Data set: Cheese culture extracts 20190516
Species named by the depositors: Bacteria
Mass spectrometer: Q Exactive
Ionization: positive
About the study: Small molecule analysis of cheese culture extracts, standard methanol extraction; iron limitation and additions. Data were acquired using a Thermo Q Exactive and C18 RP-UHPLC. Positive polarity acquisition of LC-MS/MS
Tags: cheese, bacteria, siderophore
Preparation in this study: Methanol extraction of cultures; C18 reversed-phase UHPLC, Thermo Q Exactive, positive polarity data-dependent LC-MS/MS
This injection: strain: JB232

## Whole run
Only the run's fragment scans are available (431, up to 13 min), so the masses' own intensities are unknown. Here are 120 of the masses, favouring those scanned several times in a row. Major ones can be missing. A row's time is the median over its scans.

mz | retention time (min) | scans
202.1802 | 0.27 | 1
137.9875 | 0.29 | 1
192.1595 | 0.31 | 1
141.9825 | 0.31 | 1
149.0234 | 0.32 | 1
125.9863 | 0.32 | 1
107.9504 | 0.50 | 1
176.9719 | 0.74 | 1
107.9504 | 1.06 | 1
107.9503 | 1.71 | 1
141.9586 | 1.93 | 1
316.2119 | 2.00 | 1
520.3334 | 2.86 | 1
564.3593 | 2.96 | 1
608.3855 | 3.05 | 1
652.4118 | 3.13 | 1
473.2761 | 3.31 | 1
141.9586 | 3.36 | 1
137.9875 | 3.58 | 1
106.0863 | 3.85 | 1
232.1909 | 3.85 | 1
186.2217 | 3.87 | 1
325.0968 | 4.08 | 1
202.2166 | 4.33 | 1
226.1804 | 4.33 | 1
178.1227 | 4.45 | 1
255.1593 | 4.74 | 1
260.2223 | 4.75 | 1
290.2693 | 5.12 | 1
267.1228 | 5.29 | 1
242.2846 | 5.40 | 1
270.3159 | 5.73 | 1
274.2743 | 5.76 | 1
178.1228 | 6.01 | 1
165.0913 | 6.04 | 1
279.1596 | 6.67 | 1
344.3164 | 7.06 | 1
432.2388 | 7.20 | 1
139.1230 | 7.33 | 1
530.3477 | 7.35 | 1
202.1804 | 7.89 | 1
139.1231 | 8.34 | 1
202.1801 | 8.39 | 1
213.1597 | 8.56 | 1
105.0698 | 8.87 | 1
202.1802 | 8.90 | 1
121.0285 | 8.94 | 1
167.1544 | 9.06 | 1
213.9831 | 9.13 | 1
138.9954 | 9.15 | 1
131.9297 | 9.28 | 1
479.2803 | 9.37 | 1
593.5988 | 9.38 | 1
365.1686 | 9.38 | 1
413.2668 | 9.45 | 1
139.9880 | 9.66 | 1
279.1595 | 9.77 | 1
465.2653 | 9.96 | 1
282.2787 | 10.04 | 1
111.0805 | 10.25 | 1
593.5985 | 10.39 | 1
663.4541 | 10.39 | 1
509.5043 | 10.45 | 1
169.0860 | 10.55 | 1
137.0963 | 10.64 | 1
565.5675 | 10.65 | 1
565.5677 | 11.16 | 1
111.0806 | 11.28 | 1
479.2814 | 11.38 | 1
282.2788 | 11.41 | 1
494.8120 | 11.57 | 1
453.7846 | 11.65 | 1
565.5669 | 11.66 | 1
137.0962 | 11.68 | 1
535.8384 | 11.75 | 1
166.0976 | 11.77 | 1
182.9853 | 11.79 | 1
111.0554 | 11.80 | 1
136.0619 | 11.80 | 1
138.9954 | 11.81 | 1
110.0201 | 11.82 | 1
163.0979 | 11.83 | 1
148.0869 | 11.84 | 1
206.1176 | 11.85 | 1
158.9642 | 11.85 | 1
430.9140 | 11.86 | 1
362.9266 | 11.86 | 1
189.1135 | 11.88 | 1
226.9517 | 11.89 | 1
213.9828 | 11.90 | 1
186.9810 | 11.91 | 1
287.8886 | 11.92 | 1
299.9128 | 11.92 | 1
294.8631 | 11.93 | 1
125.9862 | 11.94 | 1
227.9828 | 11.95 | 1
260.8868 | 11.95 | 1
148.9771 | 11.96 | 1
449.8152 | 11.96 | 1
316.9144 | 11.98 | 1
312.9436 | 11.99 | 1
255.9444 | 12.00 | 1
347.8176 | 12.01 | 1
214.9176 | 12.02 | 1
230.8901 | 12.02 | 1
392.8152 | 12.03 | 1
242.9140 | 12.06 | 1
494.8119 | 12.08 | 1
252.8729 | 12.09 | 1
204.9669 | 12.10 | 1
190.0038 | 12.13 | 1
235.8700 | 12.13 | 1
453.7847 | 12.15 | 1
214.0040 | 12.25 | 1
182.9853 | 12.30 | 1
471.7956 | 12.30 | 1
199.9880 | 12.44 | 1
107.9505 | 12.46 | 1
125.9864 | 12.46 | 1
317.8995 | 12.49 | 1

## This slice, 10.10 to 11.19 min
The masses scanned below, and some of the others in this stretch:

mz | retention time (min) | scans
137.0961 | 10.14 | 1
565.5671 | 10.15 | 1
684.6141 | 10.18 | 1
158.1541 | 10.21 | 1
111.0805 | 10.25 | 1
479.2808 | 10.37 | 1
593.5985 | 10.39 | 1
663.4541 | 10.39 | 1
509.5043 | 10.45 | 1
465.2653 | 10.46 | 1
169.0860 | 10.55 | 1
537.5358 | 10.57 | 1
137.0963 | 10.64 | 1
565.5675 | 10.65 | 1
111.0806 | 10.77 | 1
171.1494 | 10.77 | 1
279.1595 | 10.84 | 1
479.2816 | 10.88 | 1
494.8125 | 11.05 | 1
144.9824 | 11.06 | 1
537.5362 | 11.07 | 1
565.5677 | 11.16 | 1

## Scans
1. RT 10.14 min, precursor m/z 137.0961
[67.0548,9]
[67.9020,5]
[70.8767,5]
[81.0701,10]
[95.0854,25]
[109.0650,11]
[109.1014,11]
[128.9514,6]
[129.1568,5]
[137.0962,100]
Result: Ion formula C9H13O+; adduct and structure open.
Annotated peaks:
m/z 67.0548 C5H7+ (C4H6O lost)
m/z 81.0701 C6H9+ (C3H4O lost)
m/z 95.0854 C7H11+ (C2H2O lost)
m/z 109.0650 C7H9O+ (C2H4 lost)
m/z 109.1014 C8H13+ (CO lost)
m/z 137.0962 C9H13O+ (precursor)

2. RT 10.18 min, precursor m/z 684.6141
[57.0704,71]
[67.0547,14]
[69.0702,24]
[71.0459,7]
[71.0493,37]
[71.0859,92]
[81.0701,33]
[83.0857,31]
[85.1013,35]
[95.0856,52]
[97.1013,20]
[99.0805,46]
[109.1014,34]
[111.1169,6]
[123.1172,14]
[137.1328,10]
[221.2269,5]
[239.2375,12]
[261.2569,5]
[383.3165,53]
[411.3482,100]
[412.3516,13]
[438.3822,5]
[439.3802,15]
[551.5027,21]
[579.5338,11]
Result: triacylglycerol; TG 38:0; C41H78O6; [M+NH4]+. Sum composition; the individual chains are not resolved.
Annotated peaks:
m/z 57.0704 C4H9+
m/z 67.0547 C5H7+
m/z 69.0702 C5H9+
m/z 71.0493 C4H7O+
m/z 71.0859 C5H11+
m/z 81.0701 C6H9+
m/z 83.0857 C6H11+
m/z 85.1013 C6H13+
m/z 95.0856 C7H11+
m/z 97.1013 C7H13+
m/z 99.0805 C6H11O+
m/z 109.1014 C8H13+
m/z 111.1169 C8H15+
m/z 123.1172 C9H15+
m/z 137.1328 C10H17+
m/z 221.2269 C16H29+
m/z 239.2375 C16H31O+
m/z 383.3165 C23H43O4+
m/z 411.3482 C25H47O4+
m/z 439.3802 C27H51O4+
m/z 551.5027 C35H67O4+
m/z 579.5338 C37H71O4+

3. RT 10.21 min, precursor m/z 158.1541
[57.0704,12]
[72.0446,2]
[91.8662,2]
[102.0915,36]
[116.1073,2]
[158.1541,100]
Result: C9H20NO+; most likely C9H19NO as [M+H]+. No structure assigned.
Annotated peaks:
m/z 57.0704 C4H9+
m/z 72.0446 C3H6NO+ (C6H14 lost)
m/z 102.0915 C5H12NO+ (C4H8 lost)
m/z 116.1073 C6H14NO+ (C3H6 lost)
m/z 158.1541 C9H20NO+ (precursor)

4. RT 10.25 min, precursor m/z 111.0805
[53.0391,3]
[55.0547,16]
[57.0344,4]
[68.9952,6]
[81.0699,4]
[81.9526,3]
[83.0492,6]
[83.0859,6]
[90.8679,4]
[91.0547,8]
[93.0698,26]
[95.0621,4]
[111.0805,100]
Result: Ion formula C7H11O+; adduct and structure open.
Annotated peaks:
m/z 53.0391 C4H5+ (C3H6O lost)
m/z 55.0547 C4H7+ (C3H4O lost)
m/z 57.0344 C3H5O+ (C4H6 lost)
m/z 81.0699 C6H9+ (CH2O lost)
m/z 83.0492 C5H7O+ (C2H4 lost)
m/z 83.0859 C6H11+ (CO lost)
m/z 93.0698 C7H9+ (H2O lost)
m/z 111.0805 C7H11O+ (precursor)

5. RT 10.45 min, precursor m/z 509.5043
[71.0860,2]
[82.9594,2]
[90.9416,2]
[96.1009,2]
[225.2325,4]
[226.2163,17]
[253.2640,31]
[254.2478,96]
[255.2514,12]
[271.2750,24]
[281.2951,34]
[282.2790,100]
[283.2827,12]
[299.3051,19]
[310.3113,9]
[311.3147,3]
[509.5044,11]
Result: Tentatively N-[2-(tetradecanoylamino)ethyl]hexadecanamide, CCCCCCCCCCCCCCCC(=O)NCCNC(=O)CCCCCCCCCCCCC or a related isomer (C32H64N2O2, [M+H]+).
Annotated peaks:
m/z 225.2325 C14H29N2+
m/z 226.2163 C14H28NO+
m/z 253.2640 C16H33N2+
m/z 254.2478 C16H32NO+
m/z 271.2750 C16H35N2O+
m/z 281.2951 C18H37N2+
m/z 282.2790 C18H36NO+
m/z 299.3051 C18H39N2O+
m/z 310.3113 C20H40NO+
m/z 509.5044 C32H65N2O2+ (precursor)

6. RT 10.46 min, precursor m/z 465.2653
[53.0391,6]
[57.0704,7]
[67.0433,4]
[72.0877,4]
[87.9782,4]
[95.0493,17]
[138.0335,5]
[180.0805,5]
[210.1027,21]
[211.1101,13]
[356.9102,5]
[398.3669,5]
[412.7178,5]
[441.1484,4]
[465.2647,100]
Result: Tentative formulas, best first: C30H33N4O+ 0.36. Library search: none.

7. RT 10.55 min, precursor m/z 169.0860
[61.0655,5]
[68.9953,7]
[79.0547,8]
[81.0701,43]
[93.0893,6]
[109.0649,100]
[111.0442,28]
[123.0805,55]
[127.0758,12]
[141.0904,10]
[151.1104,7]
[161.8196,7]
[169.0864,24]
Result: C9H13O3+; most likely C9H12O3 as [M+H]+. No structure assigned.
Annotated peaks:
m/z 61.0655 C3H9O+
m/z 79.0547 C6H7+ (C3H6O3 lost)
m/z 81.0701 C6H9+ (C3H4O3 lost)
m/z 109.0649 C7H9O+ (C2H4O2 lost)
m/z 111.0442 C6H7O2+ (C3H6O lost)
m/z 123.0805 C8H11O+ (CH2O2 lost)
m/z 127.0758 C7H11O2+ (C2H2O lost)
m/z 141.0904 C8H13O2+ (CO lost)
m/z 169.0864 C9H13O3+ (precursor)
Possible structures for C9H12O3 [M+H]+ (probability):
3-methyl-2-(3-oxobutyl)-2H-furan-5-one, CC(=O)CCC1OC(=O)C=C1C (0.14)
3,5-dimethyl-5-(2-oxopropyl)furan-2-one, CC(=O)CC1(C)C=C(C)C(=O)O1 (0.14)
CC(=O)CCC1=C(C)COC1=O (in silico) (0.05)
other (0.67)

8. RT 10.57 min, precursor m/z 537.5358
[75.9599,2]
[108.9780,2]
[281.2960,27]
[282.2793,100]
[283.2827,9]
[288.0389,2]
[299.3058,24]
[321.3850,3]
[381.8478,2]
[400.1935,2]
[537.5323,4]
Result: Tentatively N-[2-(hexadecanoylamino)ethyl]hexadecanamide, CCCCCCCCCCCCCCCC(=O)NCCNC(=O)CCCCCCCCCCCCCCC or a related isomer (C34H68N2O2, [M+H]+).
Annotated peaks:
m/z 281.2960 C18H37N2+
m/z 282.2793 C18H36NO+
m/z 299.3058 C18H39N2O+
m/z 537.5323 C34H69N2O2+ (precursor)

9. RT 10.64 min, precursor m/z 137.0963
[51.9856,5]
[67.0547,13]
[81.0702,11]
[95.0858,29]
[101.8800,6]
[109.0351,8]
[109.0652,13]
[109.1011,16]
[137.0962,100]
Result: Ion formula C9H13O+; adduct and structure open.
Annotated peaks:
m/z 67.0547 C5H7+ (C4H6O lost)
m/z 81.0702 C6H9+ (C3H4O lost)
m/z 95.0858 C7H11+ (C2H2O lost)
m/z 109.0652 C7H9O+ (C2H4 lost)
m/z 109.1011 C8H13+ (CO lost)
m/z 137.0962 C9H13O+ (precursor)
Possible structures for C9H12O [M+H]+ (probability):
4-Ethyl-2-methylphenol, CCc1ccc(O)c(C)c1 (0.05)
2-Ethyl-6-methylphenol, CCc1cccc(C)c1O (0.04)
Cc1ccc(C(C)O)cc1 (0.04)
2-Ethyl-4-methylphenol, CCc1cc(C)ccc1O (0.03)
other (0.84)

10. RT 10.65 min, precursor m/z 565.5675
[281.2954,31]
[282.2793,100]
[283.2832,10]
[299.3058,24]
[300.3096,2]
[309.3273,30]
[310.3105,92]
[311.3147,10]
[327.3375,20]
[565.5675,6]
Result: Likely N-[2-(hexadecanoylamino)ethyl]octadecanamide, CCCCCCCCCCCCCCCCCC(=O)NCCNC(=O)CCCCCCCCCCCCCCC or a close isomer (C36H72N2O2, [M+H]+).
Annotated peaks:
m/z 281.2954 C18H37N2+
m/z 282.2793 C18H36NO+
m/z 299.3058 C18H39N2O+
m/z 309.3273 C20H41N2+
m/z 310.3105 C20H40NO+
m/z 327.3375 C20H43N2O+
m/z 565.5675 C36H73N2O2+ (precursor)

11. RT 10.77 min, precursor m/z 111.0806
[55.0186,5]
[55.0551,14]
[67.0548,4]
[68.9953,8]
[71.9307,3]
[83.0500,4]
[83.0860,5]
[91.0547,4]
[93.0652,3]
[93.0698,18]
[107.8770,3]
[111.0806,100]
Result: C7H11O+; most likely C7H10O as [M+H]+. No structure assigned.
Annotated peaks:
m/z 55.0186 C3H3O+ (C4H8 lost)
m/z 55.0551 C4H7+ (C3H4O lost)
m/z 67.0548 C5H7+ (C2H4O lost)
m/z 83.0500 C5H7O+ (C2H4 lost)
m/z 83.0860 C6H11+ (CO lost)
m/z 93.0698 C7H9+ (H2O lost)
m/z 111.0806 C7H11O+ (precursor)
Possible structures for C7H10O [M+H]+ (probability):
2,4-dimethylpenta-2,4-dienal, C=C(C)C=C(C)C=O (0.20)
2,3-dimethylcyclobut-2-ene-1-carbaldehyde, CC1=C(C)C(C=O)C1 (0.09)
3,4-dimethylcyclopenta-1,3-dien-1-ol, CC1=C(C)CC(O)=C1 (0.06)
other (0.65)

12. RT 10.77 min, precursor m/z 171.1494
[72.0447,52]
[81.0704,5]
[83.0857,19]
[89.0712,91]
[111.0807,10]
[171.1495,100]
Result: Tentatively 3-Cyclohexyl-1,1-dimethylurea, CN(C)C(=O)NC1CCCCC1 or a related isomer (C9H18N2O, [M+H]+).
Annotated peaks:
m/z 72.0447 C3H6NO+ (C6H13N lost)
m/z 81.0704 C6H9+ (C3H10N2O lost)
m/z 83.0857 C6H11+ (C3H8N2O lost)
m/z 89.0712 C3H9N2O+ (C6H10 lost)
m/z 111.0807 C7H11O+ (C2H8N2 lost)
m/z 171.1495 C9H19N2O+ (precursor)
Possible structures for C9H18N2O [M+H]+ (probability):
3-Cyclohexyl-1,1-dimethylurea, CN(C)C(=O)NC1CCCCC1 (0.33)
other (0.67)

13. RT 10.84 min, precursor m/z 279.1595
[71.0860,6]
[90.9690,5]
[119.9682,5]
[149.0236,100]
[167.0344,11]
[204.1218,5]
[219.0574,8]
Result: Tentatively MEHP, CCCCC(CC)COC(=O)c1ccccc1C(=O)O or a related isomer (C16H22O4, [M+H]+).
Annotated peaks:
m/z 71.0860 C5H11+
m/z 149.0236 C8H5O3+
m/z 167.0344 C8H7O4+
Possible structures for C16H22O4 [M+H]+ (probability):
MEHP, CCCCC(CC)COC(=O)c1ccccc1C(=O)O (0.33)
Octyl hydrogen phthalate, CCCCCCCCOC(=O)c1ccccc1C(=O)O (0.04)
other (0.63)

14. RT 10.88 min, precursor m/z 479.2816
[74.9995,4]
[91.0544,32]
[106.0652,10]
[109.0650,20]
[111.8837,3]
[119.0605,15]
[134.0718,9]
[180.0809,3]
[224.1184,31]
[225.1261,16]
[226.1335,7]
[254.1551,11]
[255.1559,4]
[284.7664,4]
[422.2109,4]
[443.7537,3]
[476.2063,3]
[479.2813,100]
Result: C31H35N4O+; most likely C31H34N4O as [M+H]+. No structure assigned.
Annotated peaks:
m/z 91.0544 C7H7+
m/z 106.0652 C7H8N+
m/z 109.0650 C7H9O+
m/z 119.0605 C7H7N2+
m/z 134.0718 C7H8N3+
m/z 180.0809 C13H10N+
m/z 224.1184 C14H14N3+
m/z 225.1261 C14H15N3+•
m/z 226.1335 C14H16N3+
m/z 254.1551 C17H20NO+
m/z 422.2109 C27H26N4O+•
m/z 479.2813 C31H35N4O+ (precursor)

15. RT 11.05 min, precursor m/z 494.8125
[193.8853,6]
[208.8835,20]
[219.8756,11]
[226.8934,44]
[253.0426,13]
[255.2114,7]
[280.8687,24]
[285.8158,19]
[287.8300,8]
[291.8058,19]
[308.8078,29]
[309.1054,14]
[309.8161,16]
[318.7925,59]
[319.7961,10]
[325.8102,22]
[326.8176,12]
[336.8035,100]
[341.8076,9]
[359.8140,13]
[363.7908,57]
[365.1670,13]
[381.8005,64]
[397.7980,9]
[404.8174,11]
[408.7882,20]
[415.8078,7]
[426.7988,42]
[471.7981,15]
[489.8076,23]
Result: Reads as inorganic or metal-containing ion.

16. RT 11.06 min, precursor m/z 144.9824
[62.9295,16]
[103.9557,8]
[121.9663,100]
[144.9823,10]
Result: Reads as inorganic or metal-containing ion.

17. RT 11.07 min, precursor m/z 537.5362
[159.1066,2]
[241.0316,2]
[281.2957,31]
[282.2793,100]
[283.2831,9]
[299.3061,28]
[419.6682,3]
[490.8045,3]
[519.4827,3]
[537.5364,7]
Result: Tentatively N-[2-(hexadecanoylamino)ethyl]hexadecanamide, CCCCCCCCCCCCCCCC(=O)NCCNC(=O)CCCCCCCCCCCCCCC or a related isomer (C34H68N2O2, [M+H]+).
Annotated peaks:
m/z 281.2957 C18H37N2+
m/z 282.2793 C18H36NO+
m/z 299.3061 C18H39N2O+
m/z 537.5364 C34H69N2O2+ (precursor)

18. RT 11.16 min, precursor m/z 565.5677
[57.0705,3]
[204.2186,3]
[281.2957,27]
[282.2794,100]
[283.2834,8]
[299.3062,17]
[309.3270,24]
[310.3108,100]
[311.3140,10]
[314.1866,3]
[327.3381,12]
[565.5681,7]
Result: Likely N-[2-(hexadecanoylamino)ethyl]octadecanamide, CCCCCCCCCCCCCCCCCC(=O)NCCNC(=O)CCCCCCCCCCCCCCC or a close isomer (C36H72N2O2, [M+H]+).
Annotated peaks:
m/z 281.2957 C18H37N2+
m/z 282.2794 C18H36NO+
m/z 299.3062 C18H39N2O+
m/z 309.3270 C20H41N2+
m/z 310.3108 C20H40NO+
m/z 327.3381 C20H43N2O+
m/z 565.5681 C36H73N2O2+ (precursor)

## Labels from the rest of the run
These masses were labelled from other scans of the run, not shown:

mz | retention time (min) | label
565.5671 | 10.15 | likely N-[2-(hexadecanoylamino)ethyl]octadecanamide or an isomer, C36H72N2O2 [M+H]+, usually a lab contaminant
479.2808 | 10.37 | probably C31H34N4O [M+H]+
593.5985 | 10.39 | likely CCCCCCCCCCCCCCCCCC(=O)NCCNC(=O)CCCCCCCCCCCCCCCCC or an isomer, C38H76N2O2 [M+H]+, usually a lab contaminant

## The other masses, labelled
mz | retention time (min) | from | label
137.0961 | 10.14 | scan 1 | C9H13O+
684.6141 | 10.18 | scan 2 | TG 38:0, C41H78O6 [M+NH4]+
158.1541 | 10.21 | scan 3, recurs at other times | probably C9H19NO [M+H]+ (perhaps background, or a peak's tail)
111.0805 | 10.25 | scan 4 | C7H11O+
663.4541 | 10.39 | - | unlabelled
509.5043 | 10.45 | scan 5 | tentatively N-[2-(tetradecanoylamino)ethyl]hexadecanamide or an isomer, C32H64N2O2 [M+H]+, usually a lab contaminant
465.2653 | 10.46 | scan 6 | unlabelled
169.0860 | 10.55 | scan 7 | probably C9H12O3 [M+H]+
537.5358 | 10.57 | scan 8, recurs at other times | tentatively N-[2-(hexadecanoylamino)ethyl]hexadecanamide or an isomer, C34H68N2O2 [M+H]+, usually a lab contaminant (perhaps background, or a peak's tail)
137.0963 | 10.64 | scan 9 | C9H13O+
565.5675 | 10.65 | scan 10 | likely N-[2-(hexadecanoylamino)ethyl]octadecanamide or an isomer, C36H72N2O2 [M+H]+, usually a lab contaminant
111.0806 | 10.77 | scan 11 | probably C7H10O [M+H]+
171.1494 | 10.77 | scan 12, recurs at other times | tentatively 3-Cyclohexyl-1,1-dimethylurea or an isomer, C9H18N2O [M+H]+ (perhaps background, or a peak's tail)
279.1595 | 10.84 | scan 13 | tentatively MEHP or an isomer, C16H22O4 [M+H]+, usually a lab contaminant
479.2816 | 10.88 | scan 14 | probably C31H34N4O [M+H]+
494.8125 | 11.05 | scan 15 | probably an inorganic or metal-containing ion
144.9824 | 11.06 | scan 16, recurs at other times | probably an inorganic or metal-containing ion (perhaps background, or a peak's tail)
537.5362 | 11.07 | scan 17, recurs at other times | tentatively N-[2-(hexadecanoylamino)ethyl]hexadecanamide or an isomer, C34H68N2O2 [M+H]+, usually a lab contaminant (perhaps background, or a peak's tail)
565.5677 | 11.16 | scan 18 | likely N-[2-(hexadecanoylamino)ethyl]octadecanamide or an isomer, C36H72N2O2 [M+H]+, usually a lab contaminant